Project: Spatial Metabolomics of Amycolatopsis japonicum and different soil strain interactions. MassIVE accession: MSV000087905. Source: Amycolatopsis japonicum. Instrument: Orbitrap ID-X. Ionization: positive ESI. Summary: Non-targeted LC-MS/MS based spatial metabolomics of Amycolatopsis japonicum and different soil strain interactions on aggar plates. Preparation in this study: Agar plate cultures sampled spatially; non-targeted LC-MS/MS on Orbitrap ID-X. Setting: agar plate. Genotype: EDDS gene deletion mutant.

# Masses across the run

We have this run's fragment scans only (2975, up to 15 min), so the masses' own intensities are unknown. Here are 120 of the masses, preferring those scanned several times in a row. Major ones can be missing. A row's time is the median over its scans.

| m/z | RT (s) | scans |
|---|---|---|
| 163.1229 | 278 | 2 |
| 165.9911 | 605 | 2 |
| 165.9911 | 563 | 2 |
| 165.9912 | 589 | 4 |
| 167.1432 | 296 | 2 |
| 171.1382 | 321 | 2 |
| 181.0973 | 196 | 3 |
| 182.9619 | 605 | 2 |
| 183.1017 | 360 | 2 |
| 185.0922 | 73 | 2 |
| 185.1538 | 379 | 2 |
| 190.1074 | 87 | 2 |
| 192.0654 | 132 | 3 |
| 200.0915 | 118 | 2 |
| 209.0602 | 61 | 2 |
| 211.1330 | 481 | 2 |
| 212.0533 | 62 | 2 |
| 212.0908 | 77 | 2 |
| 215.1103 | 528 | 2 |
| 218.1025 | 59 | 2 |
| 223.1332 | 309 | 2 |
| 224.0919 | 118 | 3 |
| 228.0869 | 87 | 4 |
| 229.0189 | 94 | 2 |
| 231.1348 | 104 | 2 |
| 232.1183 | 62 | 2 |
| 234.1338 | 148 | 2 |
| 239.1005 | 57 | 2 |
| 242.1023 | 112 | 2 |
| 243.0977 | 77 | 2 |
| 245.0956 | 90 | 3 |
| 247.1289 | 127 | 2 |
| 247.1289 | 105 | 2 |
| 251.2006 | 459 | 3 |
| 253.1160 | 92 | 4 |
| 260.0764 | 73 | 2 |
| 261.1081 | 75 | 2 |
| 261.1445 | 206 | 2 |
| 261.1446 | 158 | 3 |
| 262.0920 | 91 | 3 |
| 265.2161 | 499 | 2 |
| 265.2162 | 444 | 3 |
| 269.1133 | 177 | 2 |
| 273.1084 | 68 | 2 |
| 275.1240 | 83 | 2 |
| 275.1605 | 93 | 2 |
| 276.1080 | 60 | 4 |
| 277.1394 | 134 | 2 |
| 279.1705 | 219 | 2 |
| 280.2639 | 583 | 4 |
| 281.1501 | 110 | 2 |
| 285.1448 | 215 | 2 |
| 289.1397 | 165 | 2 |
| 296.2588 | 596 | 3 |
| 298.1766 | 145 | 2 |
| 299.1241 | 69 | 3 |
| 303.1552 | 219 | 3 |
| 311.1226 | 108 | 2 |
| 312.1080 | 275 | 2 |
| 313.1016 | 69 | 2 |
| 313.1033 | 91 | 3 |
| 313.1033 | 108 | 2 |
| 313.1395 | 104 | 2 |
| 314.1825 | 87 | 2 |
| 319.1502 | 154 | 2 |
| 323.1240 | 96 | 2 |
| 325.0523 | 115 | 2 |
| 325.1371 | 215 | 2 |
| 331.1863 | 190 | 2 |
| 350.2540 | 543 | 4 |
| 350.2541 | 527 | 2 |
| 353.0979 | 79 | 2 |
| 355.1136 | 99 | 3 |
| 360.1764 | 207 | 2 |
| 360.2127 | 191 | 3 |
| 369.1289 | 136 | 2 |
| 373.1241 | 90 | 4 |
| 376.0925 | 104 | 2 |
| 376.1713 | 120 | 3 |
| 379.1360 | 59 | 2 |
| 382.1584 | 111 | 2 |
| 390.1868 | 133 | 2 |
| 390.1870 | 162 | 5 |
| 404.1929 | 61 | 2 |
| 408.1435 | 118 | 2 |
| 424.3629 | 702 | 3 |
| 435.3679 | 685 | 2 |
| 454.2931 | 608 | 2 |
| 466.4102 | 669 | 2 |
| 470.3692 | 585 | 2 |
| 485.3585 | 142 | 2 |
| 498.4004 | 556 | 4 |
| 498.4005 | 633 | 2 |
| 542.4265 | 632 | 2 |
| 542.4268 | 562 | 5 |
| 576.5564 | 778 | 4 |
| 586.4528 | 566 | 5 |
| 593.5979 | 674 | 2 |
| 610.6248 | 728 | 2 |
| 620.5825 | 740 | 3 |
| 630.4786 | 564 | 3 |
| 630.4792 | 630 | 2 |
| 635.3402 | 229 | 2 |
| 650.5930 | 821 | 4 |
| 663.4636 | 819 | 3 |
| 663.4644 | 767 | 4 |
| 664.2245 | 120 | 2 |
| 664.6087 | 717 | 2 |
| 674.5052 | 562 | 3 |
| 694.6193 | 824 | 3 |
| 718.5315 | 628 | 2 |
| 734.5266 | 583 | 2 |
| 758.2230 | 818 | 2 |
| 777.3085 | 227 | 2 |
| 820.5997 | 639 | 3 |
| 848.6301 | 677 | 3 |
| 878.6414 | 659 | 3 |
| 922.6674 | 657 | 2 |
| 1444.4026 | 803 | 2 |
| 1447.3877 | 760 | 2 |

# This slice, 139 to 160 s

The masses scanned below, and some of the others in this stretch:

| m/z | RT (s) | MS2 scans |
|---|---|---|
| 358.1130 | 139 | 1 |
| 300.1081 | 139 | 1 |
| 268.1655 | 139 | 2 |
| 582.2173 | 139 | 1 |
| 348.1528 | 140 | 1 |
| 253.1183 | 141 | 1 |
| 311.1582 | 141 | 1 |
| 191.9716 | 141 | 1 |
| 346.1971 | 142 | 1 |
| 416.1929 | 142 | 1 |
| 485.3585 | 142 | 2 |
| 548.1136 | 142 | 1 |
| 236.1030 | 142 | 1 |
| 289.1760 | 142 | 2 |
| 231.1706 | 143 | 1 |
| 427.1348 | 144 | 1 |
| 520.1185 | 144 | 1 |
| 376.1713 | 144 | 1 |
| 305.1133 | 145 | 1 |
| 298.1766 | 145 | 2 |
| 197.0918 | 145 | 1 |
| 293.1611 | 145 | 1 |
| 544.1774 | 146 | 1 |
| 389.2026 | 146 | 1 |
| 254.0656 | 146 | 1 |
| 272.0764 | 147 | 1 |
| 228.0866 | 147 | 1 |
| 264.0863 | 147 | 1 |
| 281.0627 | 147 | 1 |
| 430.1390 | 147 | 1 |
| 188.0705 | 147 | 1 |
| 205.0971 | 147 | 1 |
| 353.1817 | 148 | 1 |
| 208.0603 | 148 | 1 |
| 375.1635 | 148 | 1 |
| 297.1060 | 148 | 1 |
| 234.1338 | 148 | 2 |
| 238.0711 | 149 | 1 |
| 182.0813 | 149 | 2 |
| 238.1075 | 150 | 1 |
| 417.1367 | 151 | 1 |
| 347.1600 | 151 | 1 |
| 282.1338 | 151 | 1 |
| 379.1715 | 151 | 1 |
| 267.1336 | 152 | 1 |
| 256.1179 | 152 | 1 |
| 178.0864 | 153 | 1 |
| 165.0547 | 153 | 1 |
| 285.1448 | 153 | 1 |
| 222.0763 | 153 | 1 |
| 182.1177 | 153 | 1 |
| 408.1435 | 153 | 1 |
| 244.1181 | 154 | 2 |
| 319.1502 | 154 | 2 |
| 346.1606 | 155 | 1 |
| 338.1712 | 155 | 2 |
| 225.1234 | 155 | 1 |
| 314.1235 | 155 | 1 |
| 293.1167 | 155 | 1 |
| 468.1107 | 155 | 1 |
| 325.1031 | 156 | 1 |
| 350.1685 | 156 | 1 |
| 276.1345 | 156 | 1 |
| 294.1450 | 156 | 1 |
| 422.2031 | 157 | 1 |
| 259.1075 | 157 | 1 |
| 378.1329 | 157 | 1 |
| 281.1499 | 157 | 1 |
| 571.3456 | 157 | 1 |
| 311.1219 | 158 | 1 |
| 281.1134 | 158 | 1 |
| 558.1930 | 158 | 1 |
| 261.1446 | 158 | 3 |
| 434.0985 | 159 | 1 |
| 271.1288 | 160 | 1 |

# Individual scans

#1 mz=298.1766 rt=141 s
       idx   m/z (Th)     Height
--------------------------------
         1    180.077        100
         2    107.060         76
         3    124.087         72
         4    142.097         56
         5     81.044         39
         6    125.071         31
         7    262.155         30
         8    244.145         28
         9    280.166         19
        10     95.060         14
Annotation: Likely formula C14H23N3O4 ([M+H]+, ion C14H24N3O4+).
Annotated peaks: 81.044 = C4H5N2+; 95.060 = C5H7N2+; 107.060 = C6H7N2+; 124.087 = C6H10N3+; 125.071 = C6H9N2O+; 142.097 = C6H12N3O+; 180.077 = C8H10N3O2+; 244.145 = C14H18N3O+; 262.155 = C14H20N3O2+

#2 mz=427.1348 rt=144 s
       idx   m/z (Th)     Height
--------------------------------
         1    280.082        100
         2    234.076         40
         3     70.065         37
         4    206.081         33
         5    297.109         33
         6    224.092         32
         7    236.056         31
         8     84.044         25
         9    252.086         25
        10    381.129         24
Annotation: Likely formula C18H22N2O10 ([M+H]+, ion C18H23N2O10+). Class: Carboxylic acids and derivatives.
Annotated peaks: 70.065 = C4H8N+; 84.044 = C4H6NO+; 206.081 = C11H12NO3+; 224.092 = C11H14NO4+; 234.076 = C12H12NO4+; 236.056 = C11H10NO5+; 252.086 = C12H14NO5+; 280.082 = C13H14NO6+; 381.129 = C17H21N2O8+

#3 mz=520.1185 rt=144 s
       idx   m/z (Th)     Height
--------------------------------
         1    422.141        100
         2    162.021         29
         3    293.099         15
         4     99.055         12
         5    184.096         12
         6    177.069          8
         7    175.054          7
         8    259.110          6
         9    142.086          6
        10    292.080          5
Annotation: Mass differences fit H3PO4 to 422.141. By mass alone: 142.086 C7H12NO2+, 99.055 C4H7N2O+. No confident formula. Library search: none.

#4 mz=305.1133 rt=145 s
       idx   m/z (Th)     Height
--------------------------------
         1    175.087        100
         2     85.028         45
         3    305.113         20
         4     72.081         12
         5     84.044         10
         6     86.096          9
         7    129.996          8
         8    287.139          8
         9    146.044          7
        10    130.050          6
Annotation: Tentative composition C15H17N2O5+. Another ion of the same compound would help confirm this.
Annotated peaks: 72.081 = C4H10N+; 84.044 = C4H6NO+; 85.028 = C4H5O2+; 86.096 = C5H12N+; 130.050 = C5H8NO3+; 146.044 = C5H8NO4+; 175.087 = C10H11N2O+; 305.113 = precursor

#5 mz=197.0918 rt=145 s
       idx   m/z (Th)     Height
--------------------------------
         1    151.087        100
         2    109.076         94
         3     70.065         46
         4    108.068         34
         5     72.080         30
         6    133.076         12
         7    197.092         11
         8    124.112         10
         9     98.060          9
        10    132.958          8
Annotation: Likely formula C9H12N2O3 ([M+H]+, ion C9H13N2O3+). Class: Diazines.
Annotated peaks: 70.065 = C4H8N+; 72.080 = C4H10N+; 98.060 = C5H8NO+; 108.068 = C6H8N2+•; 109.076 = C6H9N2+; 133.076 = C8H9N2+; 151.087 = C8H11N2O+; 197.092 = precursor
Ranked candidates for C9H12N2O3 [M+H]+: 2-hydroxy-2-methyl-3-(5-methylpyrazin-2-yl)propanoic acid, Cc1cnc(CC(C)(O)C(=O)O)cn1 0.11; none of these 0.89

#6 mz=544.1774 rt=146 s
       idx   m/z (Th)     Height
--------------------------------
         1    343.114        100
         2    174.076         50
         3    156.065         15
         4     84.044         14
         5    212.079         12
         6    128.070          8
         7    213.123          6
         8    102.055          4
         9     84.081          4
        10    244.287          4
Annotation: By mass alone: 174.076 C7H12NO4+, 156.065 C7H10NO3+, 128.070 C6H10NO2+, 84.044 C4H6NO+. Candidate ion formulas, none certain: C22H30N3O13+, score 0.23. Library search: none.

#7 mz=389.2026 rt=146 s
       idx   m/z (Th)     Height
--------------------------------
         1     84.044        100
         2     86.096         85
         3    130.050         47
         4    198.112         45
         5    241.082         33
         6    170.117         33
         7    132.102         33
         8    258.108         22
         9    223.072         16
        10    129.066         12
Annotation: Likely formula C16H28N4O7 ([M+H]+, ion C16H29N4O7+).
Annotated peaks: 84.044 = C4H6NO+; 86.096 = C5H12N+; 129.066 = C5H9N2O2+; 130.050 = C5H8NO3+; 132.102 = C6H14NO2+; 170.117 = C9H16NO2+; 198.112 = C10H16NO3+; 241.082 = C10H13N2O5+; 258.108 = C10H16N3O5+
Ranked candidates for C16H28N4O7 [M+H]+: Glu-Gln-Leu, CC(C)CC(NC(=O)C(CCC(N)=O)NC(=O)C(N)CCC(=O)O)C(=O)O 0.13; none of these 0.87

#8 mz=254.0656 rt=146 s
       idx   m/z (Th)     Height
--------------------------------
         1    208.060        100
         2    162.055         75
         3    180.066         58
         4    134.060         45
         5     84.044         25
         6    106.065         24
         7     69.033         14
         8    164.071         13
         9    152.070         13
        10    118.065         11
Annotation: Ion formula C11H12NO6+; adduct and structure open. Class: Carboxylic acids and derivatives.
Annotated peaks: 69.033 = C4H5O+; 84.044 = C4H6NO+; 106.065 = C7H8N+; 118.065 = C8H8N+; 134.060 = C8H8NO+; 152.070 = C8H10NO2+; 162.055 = C9H8NO2+; 164.071 = C9H10NO2+; 180.066 = C9H10NO3+; 208.060 = C10H10NO4+

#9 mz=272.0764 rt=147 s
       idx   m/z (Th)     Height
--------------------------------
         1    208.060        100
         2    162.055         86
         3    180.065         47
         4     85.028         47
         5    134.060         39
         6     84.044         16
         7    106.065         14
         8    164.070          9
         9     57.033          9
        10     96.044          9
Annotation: Likely formula C11H13NO7 ([M+H]+, ion C11H14NO7+). Class: Carboxylic acids and derivatives.
Annotated peaks: 57.033 = C3H5O+; 84.044 = C4H6NO+; 85.028 = C4H5O2+; 96.044 = C5H6NO+; 106.065 = C7H8N+; 134.060 = C8H8NO+; 162.055 = C9H8NO2+; 164.070 = C9H10NO2+; 180.065 = C9H10NO3+; 208.060 = C10H10NO4+

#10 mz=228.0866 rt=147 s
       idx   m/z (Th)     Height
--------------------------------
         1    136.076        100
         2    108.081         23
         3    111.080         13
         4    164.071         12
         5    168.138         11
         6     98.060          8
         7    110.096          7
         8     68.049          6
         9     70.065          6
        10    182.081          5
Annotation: Ion formula C10H14NO5+; adduct and structure open. Class: Carboxylic acids and derivatives.
Annotated peaks: 68.049 = C4H6N+; 70.065 = C4H8N+; 98.060 = C5H8NO+; 108.081 = C7H10N+; 110.096 = C7H12N+; 111.080 = C7H11O+; 136.076 = C8H10NO+; 164.071 = C9H10NO2+; 182.081 = C9H12NO3+

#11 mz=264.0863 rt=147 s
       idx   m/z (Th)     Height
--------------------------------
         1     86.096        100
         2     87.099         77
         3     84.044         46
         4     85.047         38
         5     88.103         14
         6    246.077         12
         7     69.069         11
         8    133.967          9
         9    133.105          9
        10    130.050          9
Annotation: Tentative composition C13H14NO5+. A better scan would help confirm this.

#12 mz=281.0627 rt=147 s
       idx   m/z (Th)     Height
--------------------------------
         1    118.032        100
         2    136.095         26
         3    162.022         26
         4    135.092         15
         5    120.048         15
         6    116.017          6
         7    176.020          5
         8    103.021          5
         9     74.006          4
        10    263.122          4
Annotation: Likely formula C9H16N2O4S2 ([M+H]+, ion C9H17N2O4S2+). Class: Carboxylic acids and derivatives.
Annotated peaks: 74.006 = C2H4NS+; 103.021 = C4H7OS+; 116.017 = C4H6NOS+; 118.032 = C4H8NOS+; 120.048 = C4H10NOS+; 135.092 = C8H11N2+; 162.022 = C5H8NO3S+; 176.020 = C6H10NOS2+
Ranked candidates for C9H16N2O4S2 [M+H]+: 2-acetamido-3-(2-acetamidoethyldisulfanyl)propanoic acid, CC(=O)NCCSSCC(NC(C)=O)C(=O)O (in silico) 0.15; none of these 0.85

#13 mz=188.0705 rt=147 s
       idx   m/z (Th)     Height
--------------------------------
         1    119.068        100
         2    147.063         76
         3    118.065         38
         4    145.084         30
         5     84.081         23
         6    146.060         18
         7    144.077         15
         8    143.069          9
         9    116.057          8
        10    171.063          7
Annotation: Ion formula C11H10NO2+; adduct and structure open. Possibly formed in the source. Some main peaks are unassigned, so the spectrum may be mixed.

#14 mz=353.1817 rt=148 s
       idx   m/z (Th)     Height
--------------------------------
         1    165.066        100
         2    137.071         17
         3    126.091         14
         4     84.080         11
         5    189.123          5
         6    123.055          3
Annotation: Tentative composition C16H25N4O5+.
Annotated peaks: 84.080 = C5H10N+; 126.091 = C7H12NO+; 137.071 = C7H9N2O+; 165.066 = C8H9N2O2+; 189.123 = C8H17N2O3+
Ranked candidates for C16H24N4O5 [M+H]+: CC(=O)NCCCCC(NC(=O)CCc1cnc(C)[nH]c1=O)C(=O)O (in silico) 0.10; none of these 0.90

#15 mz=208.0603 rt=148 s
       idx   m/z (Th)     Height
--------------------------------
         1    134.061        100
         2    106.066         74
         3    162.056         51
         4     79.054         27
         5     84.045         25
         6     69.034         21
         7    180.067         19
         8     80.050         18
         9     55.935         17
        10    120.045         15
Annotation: Ion formula C10H10NO4+; adduct and structure open.
Annotated peaks: 69.034 = C4H5O+; 79.054 = C6H7+; 80.050 = C5H6N+; 84.045 = C4H6NO+; 106.066 = C7H8N+; 120.045 = C7H6NO+; 134.061 = C8H8NO+

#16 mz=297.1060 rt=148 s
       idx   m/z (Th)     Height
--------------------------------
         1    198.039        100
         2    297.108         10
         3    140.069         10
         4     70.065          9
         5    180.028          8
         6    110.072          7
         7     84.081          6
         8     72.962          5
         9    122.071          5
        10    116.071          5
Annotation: Tentative composition C11H18N2NaO6+. Another ion of the same compound would help confirm this.
Annotated peaks: 70.065 = C4H8N+; 84.081 = C5H10N+; 116.071 = C5H10NO2+; 140.069 = C5H11NNaO2+; 180.028 = C8H6NO4+; 198.039 = C8H8NO5+; 297.108 = precursor

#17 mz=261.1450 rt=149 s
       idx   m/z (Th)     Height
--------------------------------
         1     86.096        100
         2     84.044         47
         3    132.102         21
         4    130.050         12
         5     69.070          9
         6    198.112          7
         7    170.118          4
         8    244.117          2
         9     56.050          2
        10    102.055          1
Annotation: gamma-Glutamylleucine, C11H20N2O5, [M+H]+, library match (level 2). SMILES CC(C)CC(NC(=O)CCC(N)C(=O)O)C(=O)O Stereochemistry is not determined. Class: Organic acids and derivatives / Carboxylic acids and derivatives.
Annotated peaks: 56.050 = C3H6N+; 84.044 = C4H6NO+; 86.096 = C5H12N+; 102.055 = C4H8NO2+; 130.050 = C5H8NO3+; 132.102 = C6H14NO2+; 170.118 = C9H16NO2+; 198.112 = C10H16NO3+; 244.117 = C11H18NO5+

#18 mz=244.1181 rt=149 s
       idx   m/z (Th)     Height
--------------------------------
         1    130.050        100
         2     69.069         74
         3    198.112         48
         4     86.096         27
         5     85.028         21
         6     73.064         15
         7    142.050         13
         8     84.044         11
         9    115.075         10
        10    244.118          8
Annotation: Appears at about the same time as scan 17, and the two masses fit one molecule, C11H20N2O5, as [M+H]+ there and [M+H-NH3]+ here. That would make the ion C11H18NO5+.
Annotated peaks: 69.069 = C5H9+; 73.064 = C4H9O+; 84.044 = C4H6NO+; 85.028 = C4H5O2+; 86.096 = C5H12N+; 115.075 = C6H11O2+; 130.050 = C5H8NO3+; 142.050 = C6H8NO3+; 198.112 = C10H16NO3+; 244.118 = precursor

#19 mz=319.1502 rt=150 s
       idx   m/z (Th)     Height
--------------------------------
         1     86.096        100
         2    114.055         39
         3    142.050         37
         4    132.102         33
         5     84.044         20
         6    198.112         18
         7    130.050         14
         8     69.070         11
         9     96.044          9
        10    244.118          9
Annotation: Likely formula C13H22N2O7 ([M+H]+, ion C13H23N2O7+). Class: Carboxylic acids and derivatives.
Annotated peaks: 69.070 = C5H9+; 84.044 = C4H6NO+; 86.096 = C5H12N+; 96.044 = C5H6NO+; 114.055 = C5H8NO2+; 130.050 = C5H8NO3+; 132.102 = C6H14NO2+; 142.050 = C6H8NO3+; 198.112 = C10H16NO3+; 244.118 = C11H18NO5+

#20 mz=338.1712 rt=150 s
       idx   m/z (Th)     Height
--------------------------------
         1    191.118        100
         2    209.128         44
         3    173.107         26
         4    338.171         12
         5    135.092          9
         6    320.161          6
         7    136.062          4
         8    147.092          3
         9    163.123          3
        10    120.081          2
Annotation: Ion formula C16H24N3O5+; adduct and structure open. Class: Carboxylic acids and derivatives.
Annotated peaks: 135.092 = C8H11N2+; 173.107 = C11H13N2+; 191.118 = C11H15N2O+; 209.128 = C11H17N2O2+; 320.161 = C16H22N3O4+; 338.171 = precursor

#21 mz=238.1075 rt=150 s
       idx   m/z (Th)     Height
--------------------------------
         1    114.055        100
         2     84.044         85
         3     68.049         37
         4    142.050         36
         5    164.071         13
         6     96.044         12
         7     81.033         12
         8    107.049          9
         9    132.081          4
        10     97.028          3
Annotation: Likely formula C12H15NO4 ([M+H]+, ion C12H16NO4+).
Annotated peaks: 68.049 = C4H6N+; 81.033 = C5H5O+; 84.044 = C4H6NO+; 96.044 = C5H6NO+; 107.049 = C7H7O+; 114.055 = C5H8NO2+; 132.081 = C9H10N+; 142.050 = C6H8NO3+; 164.071 = C9H10NO2+

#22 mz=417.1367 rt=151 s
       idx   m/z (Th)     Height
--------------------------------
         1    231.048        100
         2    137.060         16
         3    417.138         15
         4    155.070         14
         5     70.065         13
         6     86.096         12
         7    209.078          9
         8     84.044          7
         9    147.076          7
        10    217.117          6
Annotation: By mass alone: 155.070 C8H11O3+, 147.076 C5H11N2O3+, 137.060 C8H9O2+, 86.096 C5H12N+, 84.044 C4H6NO+, 70.065 C4H8N+. Candidate ion formulas, none certain: C14H21N6O9+, score 0.24. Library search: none.

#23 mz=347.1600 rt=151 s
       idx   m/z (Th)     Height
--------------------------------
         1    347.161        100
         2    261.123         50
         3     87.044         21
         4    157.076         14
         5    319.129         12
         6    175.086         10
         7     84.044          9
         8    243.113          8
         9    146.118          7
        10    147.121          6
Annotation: Likely formula C18H22N2O5 ([M+H]+, ion C18H23N2O5+).
Annotated peaks: 84.044 = C4H6NO+; 87.044 = C4H7O2+; 146.118 = C7H16NO2+; 157.076 = C10H9N2+; 175.086 = C10H11N2O+; 243.113 = C14H15N2O2+; 261.123 = C14H17N2O3+; 319.129 = C16H19N2O5+; 347.161 = precursor

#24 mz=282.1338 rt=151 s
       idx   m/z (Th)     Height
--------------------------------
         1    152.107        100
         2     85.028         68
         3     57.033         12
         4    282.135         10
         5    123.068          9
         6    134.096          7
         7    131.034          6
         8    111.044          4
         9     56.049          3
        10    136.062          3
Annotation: Tentative composition C14H20NO5+.
Annotated peaks: 57.033 = C3H5O+; 85.028 = C4H5O2+; 111.044 = C6H7O2+; 131.034 = C5H7O4+; 134.096 = C9H12N+; 152.107 = C9H14NO+; 282.135 = precursor

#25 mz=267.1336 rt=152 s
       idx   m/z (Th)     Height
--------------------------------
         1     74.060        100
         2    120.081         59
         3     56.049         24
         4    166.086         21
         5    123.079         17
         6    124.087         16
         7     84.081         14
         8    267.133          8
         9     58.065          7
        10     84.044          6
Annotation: Level 3: C13H18N2O4 | [M+H]+ | H-Thr-Phe-OH or isomer | C(=O)(NC(Cc1ccccc1)C(=O)O)C(N)C(C)O. Class: Organic acids and derivatives / Carboxylic acids and derivatives.
Annotated peaks: 56.049 = C3H6N+; 58.065 = C3H8N+; 74.060 = C3H8NO+; 84.044 = C4H6NO+; 84.081 = C5H10N+; 120.081 = C8H10N+; 166.086 = C9H12NO2+; 267.133 = precursor

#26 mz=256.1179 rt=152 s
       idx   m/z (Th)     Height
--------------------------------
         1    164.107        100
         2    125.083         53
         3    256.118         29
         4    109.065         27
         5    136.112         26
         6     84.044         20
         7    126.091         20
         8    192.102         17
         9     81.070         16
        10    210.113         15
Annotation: Tentative composition C12H18NO5+. Another ion of the same compound would help confirm this.
Annotated peaks: 81.070 = C6H9+; 84.044 = C4H6NO+; 109.065 = C7H9O+; 126.091 = C7H12NO+; 136.112 = C9H14N+; 164.107 = C10H14NO+; 192.102 = C11H14NO2+; 256.118 = precursor

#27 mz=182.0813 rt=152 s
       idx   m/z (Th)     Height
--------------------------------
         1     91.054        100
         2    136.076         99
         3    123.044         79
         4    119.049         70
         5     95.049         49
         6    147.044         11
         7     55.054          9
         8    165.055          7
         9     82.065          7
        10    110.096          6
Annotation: Neutral formula C9H11NO3 ([M+H]+); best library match Tyrosine, SMILES c1cc(CC(N)C(=O)O)ccc1O. (Organic acids and derivatives > Carboxylic acids and derivatives).
Annotated peaks: 91.054 = C7H7+ benzyl/tropylium; 95.049 = C6H7O+ from *c1ccc(O)cc1; 119.049 = C8H7O+; 123.044 = C7H7O2+; 136.076 = C8H10NO+ tyrosine immonium; 147.044 = C9H7O2+; 165.055 = C9H9O3+

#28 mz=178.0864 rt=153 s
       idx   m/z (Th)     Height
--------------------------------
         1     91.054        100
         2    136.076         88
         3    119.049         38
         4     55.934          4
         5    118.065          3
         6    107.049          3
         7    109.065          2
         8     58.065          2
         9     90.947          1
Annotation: Ion formula C10H12NO2+; adduct and structure open.
Annotated peaks: 91.054 = C7H7+; 119.049 = C8H7O+; 136.076 = C8H10NO+

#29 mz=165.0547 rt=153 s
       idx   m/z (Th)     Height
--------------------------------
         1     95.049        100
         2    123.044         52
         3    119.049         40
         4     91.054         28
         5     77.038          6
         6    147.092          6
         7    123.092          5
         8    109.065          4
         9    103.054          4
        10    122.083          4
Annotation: Comes out with scan 27, and the two masses fit one molecule, C9H11NO3, as [M+H]+ there and [M+H-NH3]+ here. The ion is then C9H9O3+.
Annotated peaks: 77.038 = C6H5+; 91.054 = C7H7+; 95.049 = C6H7O+; 103.054 = C8H7+; 109.065 = C7H9O+; 119.049 = C8H7O+; 123.044 = C7H7O2+

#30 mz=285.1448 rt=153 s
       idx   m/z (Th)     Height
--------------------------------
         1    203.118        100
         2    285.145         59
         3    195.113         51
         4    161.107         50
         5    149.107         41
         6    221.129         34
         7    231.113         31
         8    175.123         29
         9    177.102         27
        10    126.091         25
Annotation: Likely formula C13H20N2O5 ([M+H]+, ion C13H21N2O5+).
Annotated peaks: 126.091 = C7H12NO+; 149.107 = C9H13N2+; 161.107 = C10H13N2+; 175.123 = C11H15N2+; 177.102 = C10H13N2O+; 195.113 = C10H15N2O2+; 203.118 = C12H15N2O+; 221.129 = C12H17N2O2+; 231.113 = C13H15N2O2+; 285.145 = precursor

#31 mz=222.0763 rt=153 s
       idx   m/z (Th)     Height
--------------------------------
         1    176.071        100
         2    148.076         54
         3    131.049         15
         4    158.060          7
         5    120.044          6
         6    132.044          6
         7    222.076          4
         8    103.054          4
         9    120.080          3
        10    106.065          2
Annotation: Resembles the [M+H]+ spectrum of Indole-3-pyrubate (O=C(O)C(=O)Cc1c[nH]c2ccccc12, m/z 204.0655); the precursor differs by +H2O. That gives C11H12NO4+. Most simply water added: a hydrated form, or a less dehydrated ion of the same compound, position undetermined. The scaffold is a hypothesis.
Annotated peaks: 103.054 = C8H7+; 120.044 = C7H6NO+; 120.080 = C8H10N+; 131.049 = C9H7O+; 148.076 = C9H10NO+; 158.060 = C10H8NO+; 176.071 = C10H10NO2+; 222.076 = precursor

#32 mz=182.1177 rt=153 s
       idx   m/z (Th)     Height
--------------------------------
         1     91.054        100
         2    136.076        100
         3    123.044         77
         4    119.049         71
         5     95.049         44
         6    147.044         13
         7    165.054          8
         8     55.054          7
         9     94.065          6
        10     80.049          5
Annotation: Likely formula C10H15NO2 ([M+H]+, ion C10H16NO2+).
Annotated peaks: 55.054 = C4H7+; 80.049 = C5H6N+; 91.054 = C7H7+; 94.065 = C6H8N+; 95.049 = C6H7O+; 119.049 = C8H7O+; 123.044 = C7H7O2+; 136.076 = C8H10NO+
Ranked candidates for C10H15NO2 [M+H]+: Etilefrine, CCNCC(O)c1cccc(O)c1 0.36; none of these 0.64

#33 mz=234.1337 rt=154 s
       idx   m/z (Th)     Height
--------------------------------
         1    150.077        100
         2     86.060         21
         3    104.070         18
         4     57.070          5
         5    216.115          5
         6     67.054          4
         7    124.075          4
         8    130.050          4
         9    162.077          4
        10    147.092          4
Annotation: Likely formula C10H19NO5 ([M+H]+, ion C10H20NO5+).

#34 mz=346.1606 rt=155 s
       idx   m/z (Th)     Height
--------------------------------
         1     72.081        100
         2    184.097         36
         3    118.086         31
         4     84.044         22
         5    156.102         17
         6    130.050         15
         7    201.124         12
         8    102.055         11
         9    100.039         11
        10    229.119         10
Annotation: Likely formula C14H23N3O7 ([M+H]+, ion C14H24N3O7+). Class: Carboxylic acids and derivatives.
Annotated peaks: 72.081 = C4H10N+; 84.044 = C4H6NO+; 100.039 = C4H6NO2+; 102.055 = C4H8NO2+; 118.086 = C5H12NO2+; 130.050 = C5H8NO3+; 156.102 = C8H14NO2+; 184.097 = C9H14NO3+; 201.124 = C9H17N2O3+
Ranked candidates for C14H23N3O7 [M+H]+: CC(=O)NCC(=O)NC(CCC(=O)NC(C(=O)O)C(C)C)C(=O)O (in silico) 0.11; none of these 0.89

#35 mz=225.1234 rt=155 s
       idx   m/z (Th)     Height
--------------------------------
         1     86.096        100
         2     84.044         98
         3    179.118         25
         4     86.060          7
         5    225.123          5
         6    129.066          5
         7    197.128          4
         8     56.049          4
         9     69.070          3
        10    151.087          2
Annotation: Ion formula C11H17N2O3+; adduct and structure open.
Annotated peaks: 56.049 = C3H6N+; 84.044 = C4H6NO+; 86.060 = C4H8NO+; 86.096 = C5H12N+; 129.066 = C5H9N2O2+; 179.118 = C10H15N2O+; 197.128 = C10H17N2O2+; 225.123 = precursor
Ranked candidates: Pyroglutamylleucine, CC(C)CC(NC(=O)C1CCC(=O)N1)C(=O)O as [M+H-H2O]+ 0.14; CC(C)CC1NC(=O)C(CCC(=O)O)NC1=O as [M+H-H2O]+ 0.13; CC(C)CC1NC(=O)C2CC(=O)CN2C1=O as [M+H]+ (in silico) 0.03; none of these 0.70

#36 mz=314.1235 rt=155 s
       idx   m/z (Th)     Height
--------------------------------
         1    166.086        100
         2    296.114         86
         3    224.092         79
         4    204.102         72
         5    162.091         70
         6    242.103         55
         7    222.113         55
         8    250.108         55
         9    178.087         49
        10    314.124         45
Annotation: Likely formula C14H19NO7 ([M+H]+, ion C14H20NO7+). Class: Carboxylic acids and derivatives.
Annotated peaks: 162.091 = C10H12NO+; 166.086 = C9H12NO2+; 178.087 = C10H12NO2+; 204.102 = C12H14NO2+; 222.113 = C12H16NO3+; 224.092 = C11H14NO4+; 242.103 = C11H16NO5+; 250.108 = C13H16NO4+; 314.124 = precursor

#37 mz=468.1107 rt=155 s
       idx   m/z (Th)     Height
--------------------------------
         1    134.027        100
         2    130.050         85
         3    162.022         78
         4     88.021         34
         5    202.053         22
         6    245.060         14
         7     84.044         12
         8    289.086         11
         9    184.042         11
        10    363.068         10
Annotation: By mass alone: 130.050 C5H8NO3+, 84.044 C4H6NO+. No confident formula. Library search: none.

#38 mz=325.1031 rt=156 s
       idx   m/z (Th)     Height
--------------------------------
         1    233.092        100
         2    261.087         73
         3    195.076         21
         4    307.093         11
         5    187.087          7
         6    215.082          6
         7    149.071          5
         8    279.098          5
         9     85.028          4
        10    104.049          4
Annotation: Likely formula C14H16N2O7 ([M+H]+, ion C14H17N2O7+). Class: Carboxylic acids and derivatives.
Annotated peaks: 85.028 = C4H5O2+; 149.071 = C8H9N2O+; 187.087 = C11H11N2O+; 195.076 = C9H11N2O3+; 215.082 = C12H11N2O2+; 233.092 = C12H13N2O3+; 261.087 = C13H13N2O4+; 279.098 = C13H15N2O5+; 307.093 = C14H15N2O6+

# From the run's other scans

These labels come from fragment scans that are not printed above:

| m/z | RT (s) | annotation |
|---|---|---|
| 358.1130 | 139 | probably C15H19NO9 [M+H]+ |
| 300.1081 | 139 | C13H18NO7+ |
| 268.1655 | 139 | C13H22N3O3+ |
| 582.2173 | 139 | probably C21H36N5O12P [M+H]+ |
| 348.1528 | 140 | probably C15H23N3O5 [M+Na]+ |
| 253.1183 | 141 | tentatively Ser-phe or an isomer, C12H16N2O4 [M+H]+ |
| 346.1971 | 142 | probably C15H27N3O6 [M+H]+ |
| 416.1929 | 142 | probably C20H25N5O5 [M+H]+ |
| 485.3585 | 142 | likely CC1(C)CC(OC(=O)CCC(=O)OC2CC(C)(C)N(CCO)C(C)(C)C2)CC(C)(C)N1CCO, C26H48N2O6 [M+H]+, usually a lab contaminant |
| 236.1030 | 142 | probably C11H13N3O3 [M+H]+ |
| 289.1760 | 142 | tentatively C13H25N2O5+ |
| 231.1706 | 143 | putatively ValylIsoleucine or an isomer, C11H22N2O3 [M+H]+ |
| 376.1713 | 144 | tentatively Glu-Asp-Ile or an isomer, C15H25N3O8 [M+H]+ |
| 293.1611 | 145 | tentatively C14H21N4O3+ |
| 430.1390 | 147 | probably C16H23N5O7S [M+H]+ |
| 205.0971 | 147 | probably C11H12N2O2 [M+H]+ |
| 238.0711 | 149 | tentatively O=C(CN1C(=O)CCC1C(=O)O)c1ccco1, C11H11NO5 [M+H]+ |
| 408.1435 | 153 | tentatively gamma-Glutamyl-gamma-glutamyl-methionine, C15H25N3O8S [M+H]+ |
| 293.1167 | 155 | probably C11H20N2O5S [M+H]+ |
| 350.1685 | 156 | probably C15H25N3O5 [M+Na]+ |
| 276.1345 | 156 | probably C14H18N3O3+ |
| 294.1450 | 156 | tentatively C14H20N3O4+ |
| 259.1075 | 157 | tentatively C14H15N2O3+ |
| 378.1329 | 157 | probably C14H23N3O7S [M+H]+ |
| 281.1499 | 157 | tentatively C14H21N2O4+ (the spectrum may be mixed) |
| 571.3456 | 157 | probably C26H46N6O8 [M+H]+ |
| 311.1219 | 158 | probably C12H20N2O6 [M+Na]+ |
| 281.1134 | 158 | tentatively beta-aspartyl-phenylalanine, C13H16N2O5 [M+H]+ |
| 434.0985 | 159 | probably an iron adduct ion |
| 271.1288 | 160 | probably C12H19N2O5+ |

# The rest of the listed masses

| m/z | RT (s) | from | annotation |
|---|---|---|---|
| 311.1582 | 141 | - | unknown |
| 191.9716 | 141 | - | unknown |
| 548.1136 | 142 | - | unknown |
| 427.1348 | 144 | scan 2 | probably C18H22N2O10 [M+H]+ |
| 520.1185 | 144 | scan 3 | unknown |
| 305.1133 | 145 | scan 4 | tentatively C15H17N2O5+ |
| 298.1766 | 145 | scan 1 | probably C14H23N3O4 [M+H]+ |
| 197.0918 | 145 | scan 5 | probably C9H12N2O3 [M+H]+ |
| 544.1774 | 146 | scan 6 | unknown |
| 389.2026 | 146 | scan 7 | probably C16H28N4O7 [M+H]+ |
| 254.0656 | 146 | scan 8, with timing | probably [M+H-H2O]+ of the molecule that gives 272.0764 (C11H13NO7) |
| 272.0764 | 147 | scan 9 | probably C11H13NO7 [M+H]+ |
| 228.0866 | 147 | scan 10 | C10H14NO5+ |
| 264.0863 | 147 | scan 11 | tentatively C13H14NO5+ |
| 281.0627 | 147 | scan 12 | probably C9H16N2O4S2 [M+H]+ |
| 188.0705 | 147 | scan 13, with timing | probably [M+H-NH3]+ of the molecule that gives 205.0971 (C11H12N2O2) |
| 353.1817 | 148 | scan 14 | tentatively C16H25N4O5+ |
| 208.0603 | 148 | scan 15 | C10H10NO4+ |
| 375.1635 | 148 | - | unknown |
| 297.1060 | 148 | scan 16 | tentatively C11H18N2NaO6+ |
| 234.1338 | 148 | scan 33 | probably C10H19NO5 [M+H]+ |
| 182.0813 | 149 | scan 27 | putatively Tyrosine, C9H11NO3 [M+H]+ |
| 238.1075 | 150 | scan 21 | probably C12H15NO4 [M+H]+ |
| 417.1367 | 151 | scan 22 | unknown |
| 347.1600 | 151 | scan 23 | probably C18H22N2O5 [M+H]+ |
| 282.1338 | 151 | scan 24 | tentatively C14H20NO5+ |
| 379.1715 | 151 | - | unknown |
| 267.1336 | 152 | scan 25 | tentatively H-Thr-Phe-OH or an isomer, C13H18N2O4 [M+H]+ |
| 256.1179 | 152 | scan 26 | tentatively C12H18NO5+ |
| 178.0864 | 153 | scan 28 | C10H12NO2+ |
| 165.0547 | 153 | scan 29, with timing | probably [M+H-NH3]+ of the molecule that gives 182.0813 (putatively Tyrosine) |
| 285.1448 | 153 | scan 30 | probably C13H20N2O5 [M+H]+ |
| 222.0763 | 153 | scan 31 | C11H12NO4+ |
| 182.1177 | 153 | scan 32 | probably C10H15NO2 [M+H]+ |
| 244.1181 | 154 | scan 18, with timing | probably [M+H-NH3]+ of the molecule that gives 261.1446 (putatively gamma-Glutamylleucine or an isomer) |
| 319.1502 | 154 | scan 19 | probably C13H22N2O7 [M+H]+ |
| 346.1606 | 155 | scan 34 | probably C14H23N3O7 [M+H]+ |
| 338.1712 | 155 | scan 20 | C16H24N3O5+ |
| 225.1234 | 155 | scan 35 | C11H17N2O3+ |
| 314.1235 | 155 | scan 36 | probably C14H19NO7 [M+H]+ |
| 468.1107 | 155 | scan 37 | unknown |
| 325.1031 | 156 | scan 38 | probably C14H16N2O7 [M+H]+ |
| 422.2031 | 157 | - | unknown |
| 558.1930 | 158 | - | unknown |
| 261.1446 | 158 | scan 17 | putatively gamma-Glutamylleucine or an isomer, C11H20N2O5 [M+H]+ |

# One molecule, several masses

- At 147 s, 2 masses probably come from one molecule, C11H13NO7: 272.0764 [M+H]+ and 254.0656 [M+H-H2O]+.
- At 147 s, 2 masses probably come from one molecule, C11H12N2O2: 205.0971 [M+H]+ and 188.0705 [M+H-NH3]+.
- At 149 s, 2 masses probably come from one molecule, putatively Tyrosine (C9H11NO3): 182.0813 [M+H]+ and 165.0547 [M+H-NH3]+.
- At 158 s, 2 masses probably come from one molecule, putatively gamma-Glutamylleucine or an isomer (C11H20N2O5): 261.1446 [M+H]+ and 244.1181 [M+H-NH3]+.